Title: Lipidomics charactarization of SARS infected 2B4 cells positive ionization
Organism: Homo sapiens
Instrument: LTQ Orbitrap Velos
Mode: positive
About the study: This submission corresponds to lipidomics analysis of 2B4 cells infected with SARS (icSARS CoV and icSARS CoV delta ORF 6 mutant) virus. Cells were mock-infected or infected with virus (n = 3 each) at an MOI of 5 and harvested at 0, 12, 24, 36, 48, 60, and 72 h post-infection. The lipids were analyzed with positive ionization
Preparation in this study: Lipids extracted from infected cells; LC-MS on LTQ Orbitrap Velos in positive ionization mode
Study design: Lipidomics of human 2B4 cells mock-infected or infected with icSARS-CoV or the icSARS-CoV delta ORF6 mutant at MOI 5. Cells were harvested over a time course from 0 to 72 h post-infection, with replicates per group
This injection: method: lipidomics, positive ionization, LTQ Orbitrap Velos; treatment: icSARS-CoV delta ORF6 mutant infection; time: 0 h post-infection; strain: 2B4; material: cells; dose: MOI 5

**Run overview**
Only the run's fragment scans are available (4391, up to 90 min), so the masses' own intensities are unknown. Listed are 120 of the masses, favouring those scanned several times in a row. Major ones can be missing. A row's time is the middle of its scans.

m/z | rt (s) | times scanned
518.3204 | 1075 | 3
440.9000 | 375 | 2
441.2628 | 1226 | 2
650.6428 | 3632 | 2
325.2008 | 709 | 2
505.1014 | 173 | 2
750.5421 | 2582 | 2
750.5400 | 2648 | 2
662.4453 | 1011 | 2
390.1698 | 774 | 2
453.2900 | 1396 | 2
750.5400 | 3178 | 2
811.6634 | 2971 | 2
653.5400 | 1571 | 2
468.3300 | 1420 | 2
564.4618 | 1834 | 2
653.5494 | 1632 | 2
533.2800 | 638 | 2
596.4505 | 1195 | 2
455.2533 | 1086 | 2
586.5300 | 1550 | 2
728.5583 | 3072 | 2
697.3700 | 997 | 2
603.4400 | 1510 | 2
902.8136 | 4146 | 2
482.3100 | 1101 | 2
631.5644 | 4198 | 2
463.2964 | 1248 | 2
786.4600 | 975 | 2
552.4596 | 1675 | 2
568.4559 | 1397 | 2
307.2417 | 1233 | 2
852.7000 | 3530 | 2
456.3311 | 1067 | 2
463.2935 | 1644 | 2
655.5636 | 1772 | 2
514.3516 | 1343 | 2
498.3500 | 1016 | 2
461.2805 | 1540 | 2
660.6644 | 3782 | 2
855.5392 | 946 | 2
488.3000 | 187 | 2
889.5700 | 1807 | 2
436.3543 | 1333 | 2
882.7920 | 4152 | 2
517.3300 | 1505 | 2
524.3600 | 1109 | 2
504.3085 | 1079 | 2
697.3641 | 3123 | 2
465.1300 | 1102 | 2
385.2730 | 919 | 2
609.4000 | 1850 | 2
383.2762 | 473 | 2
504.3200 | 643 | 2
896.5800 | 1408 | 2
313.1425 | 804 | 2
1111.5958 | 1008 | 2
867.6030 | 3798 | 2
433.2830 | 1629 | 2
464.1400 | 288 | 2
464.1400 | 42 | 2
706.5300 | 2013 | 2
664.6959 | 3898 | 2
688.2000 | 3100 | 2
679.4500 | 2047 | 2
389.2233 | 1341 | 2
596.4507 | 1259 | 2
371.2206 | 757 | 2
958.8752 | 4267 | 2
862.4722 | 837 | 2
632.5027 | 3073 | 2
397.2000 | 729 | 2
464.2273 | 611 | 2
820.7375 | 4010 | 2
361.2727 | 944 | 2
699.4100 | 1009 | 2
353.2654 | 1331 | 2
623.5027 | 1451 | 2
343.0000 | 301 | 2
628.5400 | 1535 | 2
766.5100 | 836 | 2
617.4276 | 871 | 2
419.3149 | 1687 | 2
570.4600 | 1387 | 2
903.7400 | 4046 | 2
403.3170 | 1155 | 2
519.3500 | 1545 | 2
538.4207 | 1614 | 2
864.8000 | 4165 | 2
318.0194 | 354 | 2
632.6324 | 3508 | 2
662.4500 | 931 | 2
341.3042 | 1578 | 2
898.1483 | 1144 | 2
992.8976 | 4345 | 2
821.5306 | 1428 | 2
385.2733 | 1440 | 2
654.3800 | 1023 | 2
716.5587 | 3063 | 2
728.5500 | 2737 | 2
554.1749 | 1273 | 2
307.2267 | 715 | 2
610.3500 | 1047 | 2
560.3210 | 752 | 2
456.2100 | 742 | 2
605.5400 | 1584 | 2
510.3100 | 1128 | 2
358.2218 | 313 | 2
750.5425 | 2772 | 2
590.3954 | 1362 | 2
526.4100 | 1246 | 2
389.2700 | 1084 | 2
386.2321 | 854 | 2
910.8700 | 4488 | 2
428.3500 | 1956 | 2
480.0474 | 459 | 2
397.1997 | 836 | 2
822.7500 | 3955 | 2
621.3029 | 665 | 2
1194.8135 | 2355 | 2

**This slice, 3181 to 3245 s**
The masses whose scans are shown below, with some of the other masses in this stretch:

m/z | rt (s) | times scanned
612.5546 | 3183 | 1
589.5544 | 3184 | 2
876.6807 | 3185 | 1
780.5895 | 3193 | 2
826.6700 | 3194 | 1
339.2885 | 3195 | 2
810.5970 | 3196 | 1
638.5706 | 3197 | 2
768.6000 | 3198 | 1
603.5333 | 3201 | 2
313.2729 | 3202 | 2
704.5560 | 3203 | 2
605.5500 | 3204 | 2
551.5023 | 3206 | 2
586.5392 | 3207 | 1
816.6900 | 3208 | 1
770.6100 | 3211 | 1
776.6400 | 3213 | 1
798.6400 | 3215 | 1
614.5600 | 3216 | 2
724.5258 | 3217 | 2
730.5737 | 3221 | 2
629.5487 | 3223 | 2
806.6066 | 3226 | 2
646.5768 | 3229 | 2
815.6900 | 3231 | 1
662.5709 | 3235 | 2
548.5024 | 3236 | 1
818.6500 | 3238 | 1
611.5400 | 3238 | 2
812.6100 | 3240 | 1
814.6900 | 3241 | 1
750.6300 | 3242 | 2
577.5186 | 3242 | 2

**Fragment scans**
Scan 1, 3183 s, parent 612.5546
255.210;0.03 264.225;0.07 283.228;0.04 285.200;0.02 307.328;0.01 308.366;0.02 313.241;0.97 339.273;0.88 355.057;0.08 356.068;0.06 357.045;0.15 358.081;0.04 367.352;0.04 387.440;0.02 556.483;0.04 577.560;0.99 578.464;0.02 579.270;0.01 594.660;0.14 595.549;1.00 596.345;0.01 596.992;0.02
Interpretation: The ion is C37H74NO5+. This scan alone may not settle the call.

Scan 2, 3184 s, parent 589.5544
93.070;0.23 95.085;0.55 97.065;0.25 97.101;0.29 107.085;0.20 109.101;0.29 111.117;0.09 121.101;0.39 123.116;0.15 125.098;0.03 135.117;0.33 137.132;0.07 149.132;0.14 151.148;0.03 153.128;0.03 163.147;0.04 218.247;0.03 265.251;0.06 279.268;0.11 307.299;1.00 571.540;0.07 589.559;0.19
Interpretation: C39H73O3+; most likely C39H72O3 as [M+H]+. No structure assigned. Estimated probability 0.89.
Assigned peaks:
  m/z 93.070 C7H9+
  m/z 95.085 C7H11+
  m/z 97.065 C6H9O+
  m/z 97.101 C7H13+
  m/z 107.085 C8H11+
  m/z 109.101 C8H13+
  m/z 111.117 C8H15+
  m/z 121.101 C9H13+
  m/z 123.116 C9H15+
  m/z 135.117 C10H15+
  m/z 137.132 C10H17+
  m/z 149.132 C11H17+
  m/z 163.147 C12H19+
  m/z 265.251 C18H33O+
  m/z 279.268 C19H35O+
  m/z 307.299 C21H39O+
  m/z 589.559 C39H73O3+ precursor

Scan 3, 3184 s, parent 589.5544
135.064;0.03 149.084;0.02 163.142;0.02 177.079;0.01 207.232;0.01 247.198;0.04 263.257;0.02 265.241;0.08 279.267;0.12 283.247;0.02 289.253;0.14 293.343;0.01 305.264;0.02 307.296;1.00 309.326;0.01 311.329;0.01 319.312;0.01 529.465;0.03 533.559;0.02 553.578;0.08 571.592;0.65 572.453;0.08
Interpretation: Ion formula probably C39H73O3+. Some main peaks are unassigned, so the spectrum may be mixed.

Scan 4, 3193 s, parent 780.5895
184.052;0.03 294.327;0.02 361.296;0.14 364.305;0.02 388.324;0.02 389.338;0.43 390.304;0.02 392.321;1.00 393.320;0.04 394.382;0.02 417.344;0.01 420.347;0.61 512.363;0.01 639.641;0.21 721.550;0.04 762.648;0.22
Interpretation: Ion formula probably C45H83NO7P+. Estimated probability 0.70.
Assigned peaks:
  m/z 361.296 C23H39NO2+•
  m/z 420.347 C26H46NO3+
  m/z 721.550 C43H78O6P+

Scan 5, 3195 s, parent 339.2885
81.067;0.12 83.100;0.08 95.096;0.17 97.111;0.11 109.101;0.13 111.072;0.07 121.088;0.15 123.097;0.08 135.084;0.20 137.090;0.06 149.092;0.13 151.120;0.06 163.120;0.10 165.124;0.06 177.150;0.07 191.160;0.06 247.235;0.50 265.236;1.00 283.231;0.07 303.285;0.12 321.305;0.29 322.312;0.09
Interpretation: The ion is C21H39O3+. This scan alone may not settle the call. Some main peaks are unassigned, so the spectrum may be mixed.

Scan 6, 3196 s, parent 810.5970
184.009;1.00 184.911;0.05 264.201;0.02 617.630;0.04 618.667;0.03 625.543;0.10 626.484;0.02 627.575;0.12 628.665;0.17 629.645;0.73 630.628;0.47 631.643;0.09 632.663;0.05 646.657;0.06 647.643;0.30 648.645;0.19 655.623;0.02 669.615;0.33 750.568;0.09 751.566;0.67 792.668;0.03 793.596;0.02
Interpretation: Ion formula probably C46H85NO8P+. This scan alone may not settle the call. Estimated probability 0.74.
Assigned peaks:
  m/z 627.575 C45H73N+•
  m/z 669.615 C45H81O3+
  m/z 751.566 C44H80O7P+

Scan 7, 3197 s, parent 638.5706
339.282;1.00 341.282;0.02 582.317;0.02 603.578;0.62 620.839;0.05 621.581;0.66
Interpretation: Ion formula probably C39H76NO5+. Some main peaks are unassigned, so the spectrum may be mixed.

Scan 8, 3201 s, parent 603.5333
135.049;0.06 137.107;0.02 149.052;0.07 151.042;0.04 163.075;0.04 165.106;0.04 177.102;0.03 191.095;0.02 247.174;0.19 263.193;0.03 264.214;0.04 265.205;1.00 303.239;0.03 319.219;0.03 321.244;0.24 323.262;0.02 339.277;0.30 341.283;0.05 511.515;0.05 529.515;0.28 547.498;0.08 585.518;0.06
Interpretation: The ion is C39H71O4+. This scan alone may not settle the call. Some main peaks are unassigned, so the spectrum may be mixed.

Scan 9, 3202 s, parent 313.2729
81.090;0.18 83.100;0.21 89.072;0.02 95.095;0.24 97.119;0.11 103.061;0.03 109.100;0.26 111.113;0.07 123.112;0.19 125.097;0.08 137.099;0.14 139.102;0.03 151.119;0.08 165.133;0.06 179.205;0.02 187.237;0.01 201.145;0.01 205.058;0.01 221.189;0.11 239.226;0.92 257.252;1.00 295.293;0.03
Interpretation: Ion formula probably C19H37O3+. Some main peaks are unassigned, so the spectrum may be mixed.

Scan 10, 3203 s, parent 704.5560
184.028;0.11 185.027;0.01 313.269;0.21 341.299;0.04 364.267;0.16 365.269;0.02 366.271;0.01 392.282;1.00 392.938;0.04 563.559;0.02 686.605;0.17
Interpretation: Ion formula probably C39H79NO7P+. This scan alone may not settle the call. Some main peaks are unassigned, so the spectrum may be mixed.

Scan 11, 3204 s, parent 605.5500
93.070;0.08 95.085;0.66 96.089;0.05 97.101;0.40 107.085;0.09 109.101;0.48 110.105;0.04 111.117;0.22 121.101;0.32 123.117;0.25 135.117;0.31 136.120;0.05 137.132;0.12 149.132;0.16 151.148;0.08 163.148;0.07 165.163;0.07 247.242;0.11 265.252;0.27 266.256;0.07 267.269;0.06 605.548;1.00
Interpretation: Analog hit: DG 34:1 | [M+H-H2O]+ | delta +28.0313 | +C2H4. That gives C39H73O4+. The link is tentative.
Assigned peaks:
  m/z 93.070 C7H9+
  m/z 95.085 C7H11+
  m/z 97.101 C7H13+
  m/z 107.085 C8H11+
  m/z 109.101 C8H13+
  m/z 111.117 C8H15+
  m/z 121.101 C9H13+
  m/z 123.117 C9H15+
  m/z 135.117 C10H15+
  m/z 137.132 C10H17+
  m/z 149.132 C11H17+
  m/z 151.148 C11H19+
  m/z 163.148 C12H19+
  m/z 165.163 C12H21+
  m/z 247.242 C18H31+
  m/z 265.252 C18H33O+
  m/z 267.269 C18H35O+
  m/z 605.548 C39H73O4+ precursor

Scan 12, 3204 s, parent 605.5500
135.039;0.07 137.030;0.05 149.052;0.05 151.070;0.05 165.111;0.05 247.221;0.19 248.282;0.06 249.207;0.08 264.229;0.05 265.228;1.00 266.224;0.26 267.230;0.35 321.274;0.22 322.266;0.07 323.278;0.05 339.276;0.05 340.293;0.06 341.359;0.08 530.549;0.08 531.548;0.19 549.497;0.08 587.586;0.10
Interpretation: Ion formula probably C39H73O4+. This scan alone may not settle the call.

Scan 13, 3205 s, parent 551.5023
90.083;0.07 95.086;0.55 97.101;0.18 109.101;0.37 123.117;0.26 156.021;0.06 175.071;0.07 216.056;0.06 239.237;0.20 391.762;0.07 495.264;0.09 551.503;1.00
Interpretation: The ion is C35H67O4+. Estimated probability 1.00. Likely class: Glycerolipids.
Assigned peaks:
  m/z 95.086 C7H11+
  m/z 97.101 C7H13+
  m/z 109.101 C8H13+
  m/z 123.117 C9H15+
  m/z 239.237 C16H31O+
  m/z 551.503 C35H67O4+ precursor

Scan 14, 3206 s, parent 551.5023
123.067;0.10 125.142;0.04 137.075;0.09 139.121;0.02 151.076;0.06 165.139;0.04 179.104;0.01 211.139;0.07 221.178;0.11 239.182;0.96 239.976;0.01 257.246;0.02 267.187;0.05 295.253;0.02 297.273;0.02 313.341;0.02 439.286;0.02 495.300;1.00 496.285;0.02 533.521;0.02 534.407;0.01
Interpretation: The ion is C35H67O4+. This scan alone may not settle the call.

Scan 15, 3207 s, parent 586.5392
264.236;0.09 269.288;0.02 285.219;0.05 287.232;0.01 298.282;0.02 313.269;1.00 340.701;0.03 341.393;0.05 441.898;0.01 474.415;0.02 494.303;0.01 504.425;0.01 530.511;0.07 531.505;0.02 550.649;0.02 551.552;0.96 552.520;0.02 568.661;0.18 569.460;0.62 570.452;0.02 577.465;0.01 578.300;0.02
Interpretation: Ion formula probably C35H72NO5+. This scan alone may not settle the call. Some main peaks are unassigned, so the spectrum may be mixed.

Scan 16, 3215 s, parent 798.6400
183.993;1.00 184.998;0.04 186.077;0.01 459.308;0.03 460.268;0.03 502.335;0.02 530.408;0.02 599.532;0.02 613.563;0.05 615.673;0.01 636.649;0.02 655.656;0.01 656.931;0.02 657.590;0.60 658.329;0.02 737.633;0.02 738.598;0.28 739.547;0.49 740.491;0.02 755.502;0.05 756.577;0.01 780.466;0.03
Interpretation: Ion formula probably C46H89NO7P+. This scan alone may not settle the call.

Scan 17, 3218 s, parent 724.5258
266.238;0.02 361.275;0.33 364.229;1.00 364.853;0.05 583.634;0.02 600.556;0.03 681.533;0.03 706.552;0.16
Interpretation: Ion formula probably C41H75NO7P+. Estimated probability 0.82. Likely class: Glycerophospholipids.

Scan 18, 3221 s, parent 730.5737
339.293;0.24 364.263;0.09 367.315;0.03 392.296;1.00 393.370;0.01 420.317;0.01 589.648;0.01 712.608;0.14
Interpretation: The ion is C41H81NO7P+. Estimated probability 0.97. Likely class: Glycerophospholipids.
Assigned peaks:
  m/z 339.293 C24H37N+•
  m/z 364.263 C25H34NO+
  m/z 392.296 C27H38NO+

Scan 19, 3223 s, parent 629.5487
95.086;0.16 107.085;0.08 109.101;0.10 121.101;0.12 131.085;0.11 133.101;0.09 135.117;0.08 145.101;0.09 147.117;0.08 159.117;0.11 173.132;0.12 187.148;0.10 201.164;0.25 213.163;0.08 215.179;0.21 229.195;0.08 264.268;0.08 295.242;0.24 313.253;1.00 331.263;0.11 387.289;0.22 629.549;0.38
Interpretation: The ion is C41H73O4+. Estimated probability 1.00. Likely class: Glycerolipids.
Assigned peaks:
  m/z 95.086 C7H11+
  m/z 107.085 C8H11+
  m/z 109.101 C8H13+
  m/z 121.101 C9H13+
  m/z 131.085 C10H11+
  m/z 133.101 C10H13+
  m/z 135.117 C10H15+
  m/z 145.101 C11H13+
  m/z 147.117 C11H15+
  m/z 159.117 C12H15+
  m/z 173.132 C13H17+
  m/z 187.148 C14H19+
  m/z 201.164 C15H21+
  m/z 213.163 C16H21+
  m/z 215.179 C16H23+
  m/z 229.195 C17H25+
  m/z 295.242 C22H31+
  m/z 313.253 C22H33O+
  m/z 331.263 C22H35O2+
  m/z 387.289 C25H39O3+
  m/z 629.549 C41H73O4+ precursor

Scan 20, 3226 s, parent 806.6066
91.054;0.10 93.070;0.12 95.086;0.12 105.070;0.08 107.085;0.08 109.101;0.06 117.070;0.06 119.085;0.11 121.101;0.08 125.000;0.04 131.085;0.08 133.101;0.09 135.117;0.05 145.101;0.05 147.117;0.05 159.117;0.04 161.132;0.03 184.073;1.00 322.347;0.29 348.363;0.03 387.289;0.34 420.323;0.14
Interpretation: Ion formula probably C47H85NO7P+. Estimated probability 0.69.
Assigned peaks:
  m/z 91.054 C7H7+
  m/z 93.070 C7H9+
  m/z 95.086 C7H11+
  m/z 105.070 C8H9+
  m/z 107.085 C8H11+
  m/z 109.101 C8H13+
  m/z 117.070 C9H9+
  m/z 119.085 C9H11+
  m/z 121.101 C9H13+
  m/z 125.000 C2H6O4P+
  m/z 131.085 C10H11+
  m/z 133.101 C10H13+
  m/z 135.117 C10H15+
  m/z 145.101 C11H13+
  m/z 147.117 C11H15+
  m/z 184.073 C5H15NO4P+
  m/z 322.347 C22H44N+
  m/z 387.289 C25H39O3+
  m/z 420.323 C22H47NO4P+

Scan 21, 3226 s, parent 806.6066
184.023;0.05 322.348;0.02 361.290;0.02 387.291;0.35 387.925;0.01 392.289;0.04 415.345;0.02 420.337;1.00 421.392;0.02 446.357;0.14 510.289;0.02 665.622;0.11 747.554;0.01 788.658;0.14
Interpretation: The ion is C47H85NO7P+. Estimated probability 0.91. Likely class: Glycerophospholipids. This scan alone may not settle the call.
Assigned peaks:
  m/z 665.622 C46H81O2+

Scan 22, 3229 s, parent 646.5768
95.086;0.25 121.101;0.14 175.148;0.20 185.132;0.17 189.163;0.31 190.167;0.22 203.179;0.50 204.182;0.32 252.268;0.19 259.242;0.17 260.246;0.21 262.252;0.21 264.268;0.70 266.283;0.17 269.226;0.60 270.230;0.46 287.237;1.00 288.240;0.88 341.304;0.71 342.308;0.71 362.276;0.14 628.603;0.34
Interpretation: Ion formula probably C41H76NO4+. Estimated probability 0.71.
Assigned peaks:
  m/z 95.086 C7H11+
  m/z 121.101 C9H13+
  m/z 175.148 C13H19+
  m/z 185.132 C14H17+
  m/z 189.163 C14H21+
  m/z 203.179 C15H23+
  m/z 252.268 C17H34N+
  m/z 259.242 C19H31+
  m/z 262.252 C18H32N+
  m/z 264.268 C18H34N+
  m/z 266.283 C18H36N+
  m/z 269.226 C20H29+
  m/z 287.237 C20H31O+
  m/z 341.304 C21H41O3+

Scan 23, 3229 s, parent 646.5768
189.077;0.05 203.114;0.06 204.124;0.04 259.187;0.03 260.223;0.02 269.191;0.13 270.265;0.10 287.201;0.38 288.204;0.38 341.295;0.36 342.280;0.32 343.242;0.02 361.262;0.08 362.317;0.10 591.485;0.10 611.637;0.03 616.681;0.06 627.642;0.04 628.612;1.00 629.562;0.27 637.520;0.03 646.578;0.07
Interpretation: Ion formula probably C41H76NO4+. This scan alone may not settle the call. Some main peaks are unassigned, so the spectrum may be mixed.

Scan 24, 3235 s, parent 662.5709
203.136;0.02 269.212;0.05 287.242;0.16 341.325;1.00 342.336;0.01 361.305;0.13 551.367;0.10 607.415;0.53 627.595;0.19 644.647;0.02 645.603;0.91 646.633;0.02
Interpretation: The ion is C41H76NO5+. This scan alone may not settle the call. Some main peaks are unassigned, so the spectrum may be mixed.

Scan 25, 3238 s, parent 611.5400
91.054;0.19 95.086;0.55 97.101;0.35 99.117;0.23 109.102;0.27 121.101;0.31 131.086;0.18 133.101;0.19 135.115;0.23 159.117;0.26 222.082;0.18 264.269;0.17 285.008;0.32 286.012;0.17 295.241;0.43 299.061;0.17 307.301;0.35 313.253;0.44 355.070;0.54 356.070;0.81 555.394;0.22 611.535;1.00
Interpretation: Low-mass fragments fit 159.117 C12H15+, 133.101 C10H13+, 131.086 C10H11+, 121.101 C9H13+, 109.102 C8H13+, 99.117 C7H15+, 97.101 C7H13+, 95.086 C7H11+, 91.054 C7H7+. Commonly read as 91.054 (benzyl or tropylium), though other structures fit. No confident formula. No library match.

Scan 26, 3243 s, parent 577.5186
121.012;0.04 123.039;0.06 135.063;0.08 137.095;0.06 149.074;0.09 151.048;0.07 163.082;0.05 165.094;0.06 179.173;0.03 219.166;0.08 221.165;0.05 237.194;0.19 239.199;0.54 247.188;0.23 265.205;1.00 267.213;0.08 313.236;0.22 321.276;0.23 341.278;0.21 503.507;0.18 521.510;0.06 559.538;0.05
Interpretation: Ion formula probably C37H69O4+. This scan alone may not settle the call.

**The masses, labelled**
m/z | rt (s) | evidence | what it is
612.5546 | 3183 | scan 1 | probably C37H74NO5+
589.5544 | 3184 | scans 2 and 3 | probably C39H72O3 [M+H]+
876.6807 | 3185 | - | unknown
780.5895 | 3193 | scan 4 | tentatively C45H83NO7P+
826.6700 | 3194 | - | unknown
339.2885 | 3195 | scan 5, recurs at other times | probably C21H39O3+ (the spectrum may be mixed) (perhaps background, or a peak's tail)
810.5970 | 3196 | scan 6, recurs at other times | tentatively C46H85NO8P+ (perhaps background, or a peak's tail)
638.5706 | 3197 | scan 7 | tentatively C39H76NO5+ (the spectrum may be mixed)
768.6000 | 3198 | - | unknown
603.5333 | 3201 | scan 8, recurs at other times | probably C39H71O4+ (the spectrum may be mixed) (perhaps background, or a peak's tail)
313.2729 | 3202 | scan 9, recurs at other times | tentatively C19H37O3+ (the spectrum may be mixed) (perhaps background, or a peak's tail)
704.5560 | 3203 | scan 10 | tentatively C39H79NO7P+ (the spectrum may be mixed)
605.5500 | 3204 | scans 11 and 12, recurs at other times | C39H73O4+ (perhaps background, or a peak's tail)
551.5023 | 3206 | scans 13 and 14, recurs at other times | C35H67O4+ (perhaps background, or a peak's tail)
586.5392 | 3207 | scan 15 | tentatively C35H72NO5+ (the spectrum may be mixed)
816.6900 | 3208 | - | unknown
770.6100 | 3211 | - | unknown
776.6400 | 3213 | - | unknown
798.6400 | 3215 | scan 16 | tentatively C46H89NO7P+
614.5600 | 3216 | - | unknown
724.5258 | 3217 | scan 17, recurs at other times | tentatively C41H75NO7P+ (perhaps background, or a peak's tail)
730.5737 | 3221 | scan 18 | C41H81NO7P+
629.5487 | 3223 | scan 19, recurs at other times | C41H73O4+ (perhaps background, or a peak's tail)
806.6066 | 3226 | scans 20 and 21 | tentatively C47H85NO7P+
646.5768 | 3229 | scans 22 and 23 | tentatively C41H76NO4+
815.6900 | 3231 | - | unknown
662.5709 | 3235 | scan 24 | probably C41H76NO5+ (the spectrum may be mixed)
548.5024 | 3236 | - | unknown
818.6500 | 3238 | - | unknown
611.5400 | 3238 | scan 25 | unknown
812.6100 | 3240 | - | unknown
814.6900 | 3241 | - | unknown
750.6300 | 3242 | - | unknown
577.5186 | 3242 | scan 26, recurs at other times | tentatively C37H69O4+ (perhaps background, or a peak's tail)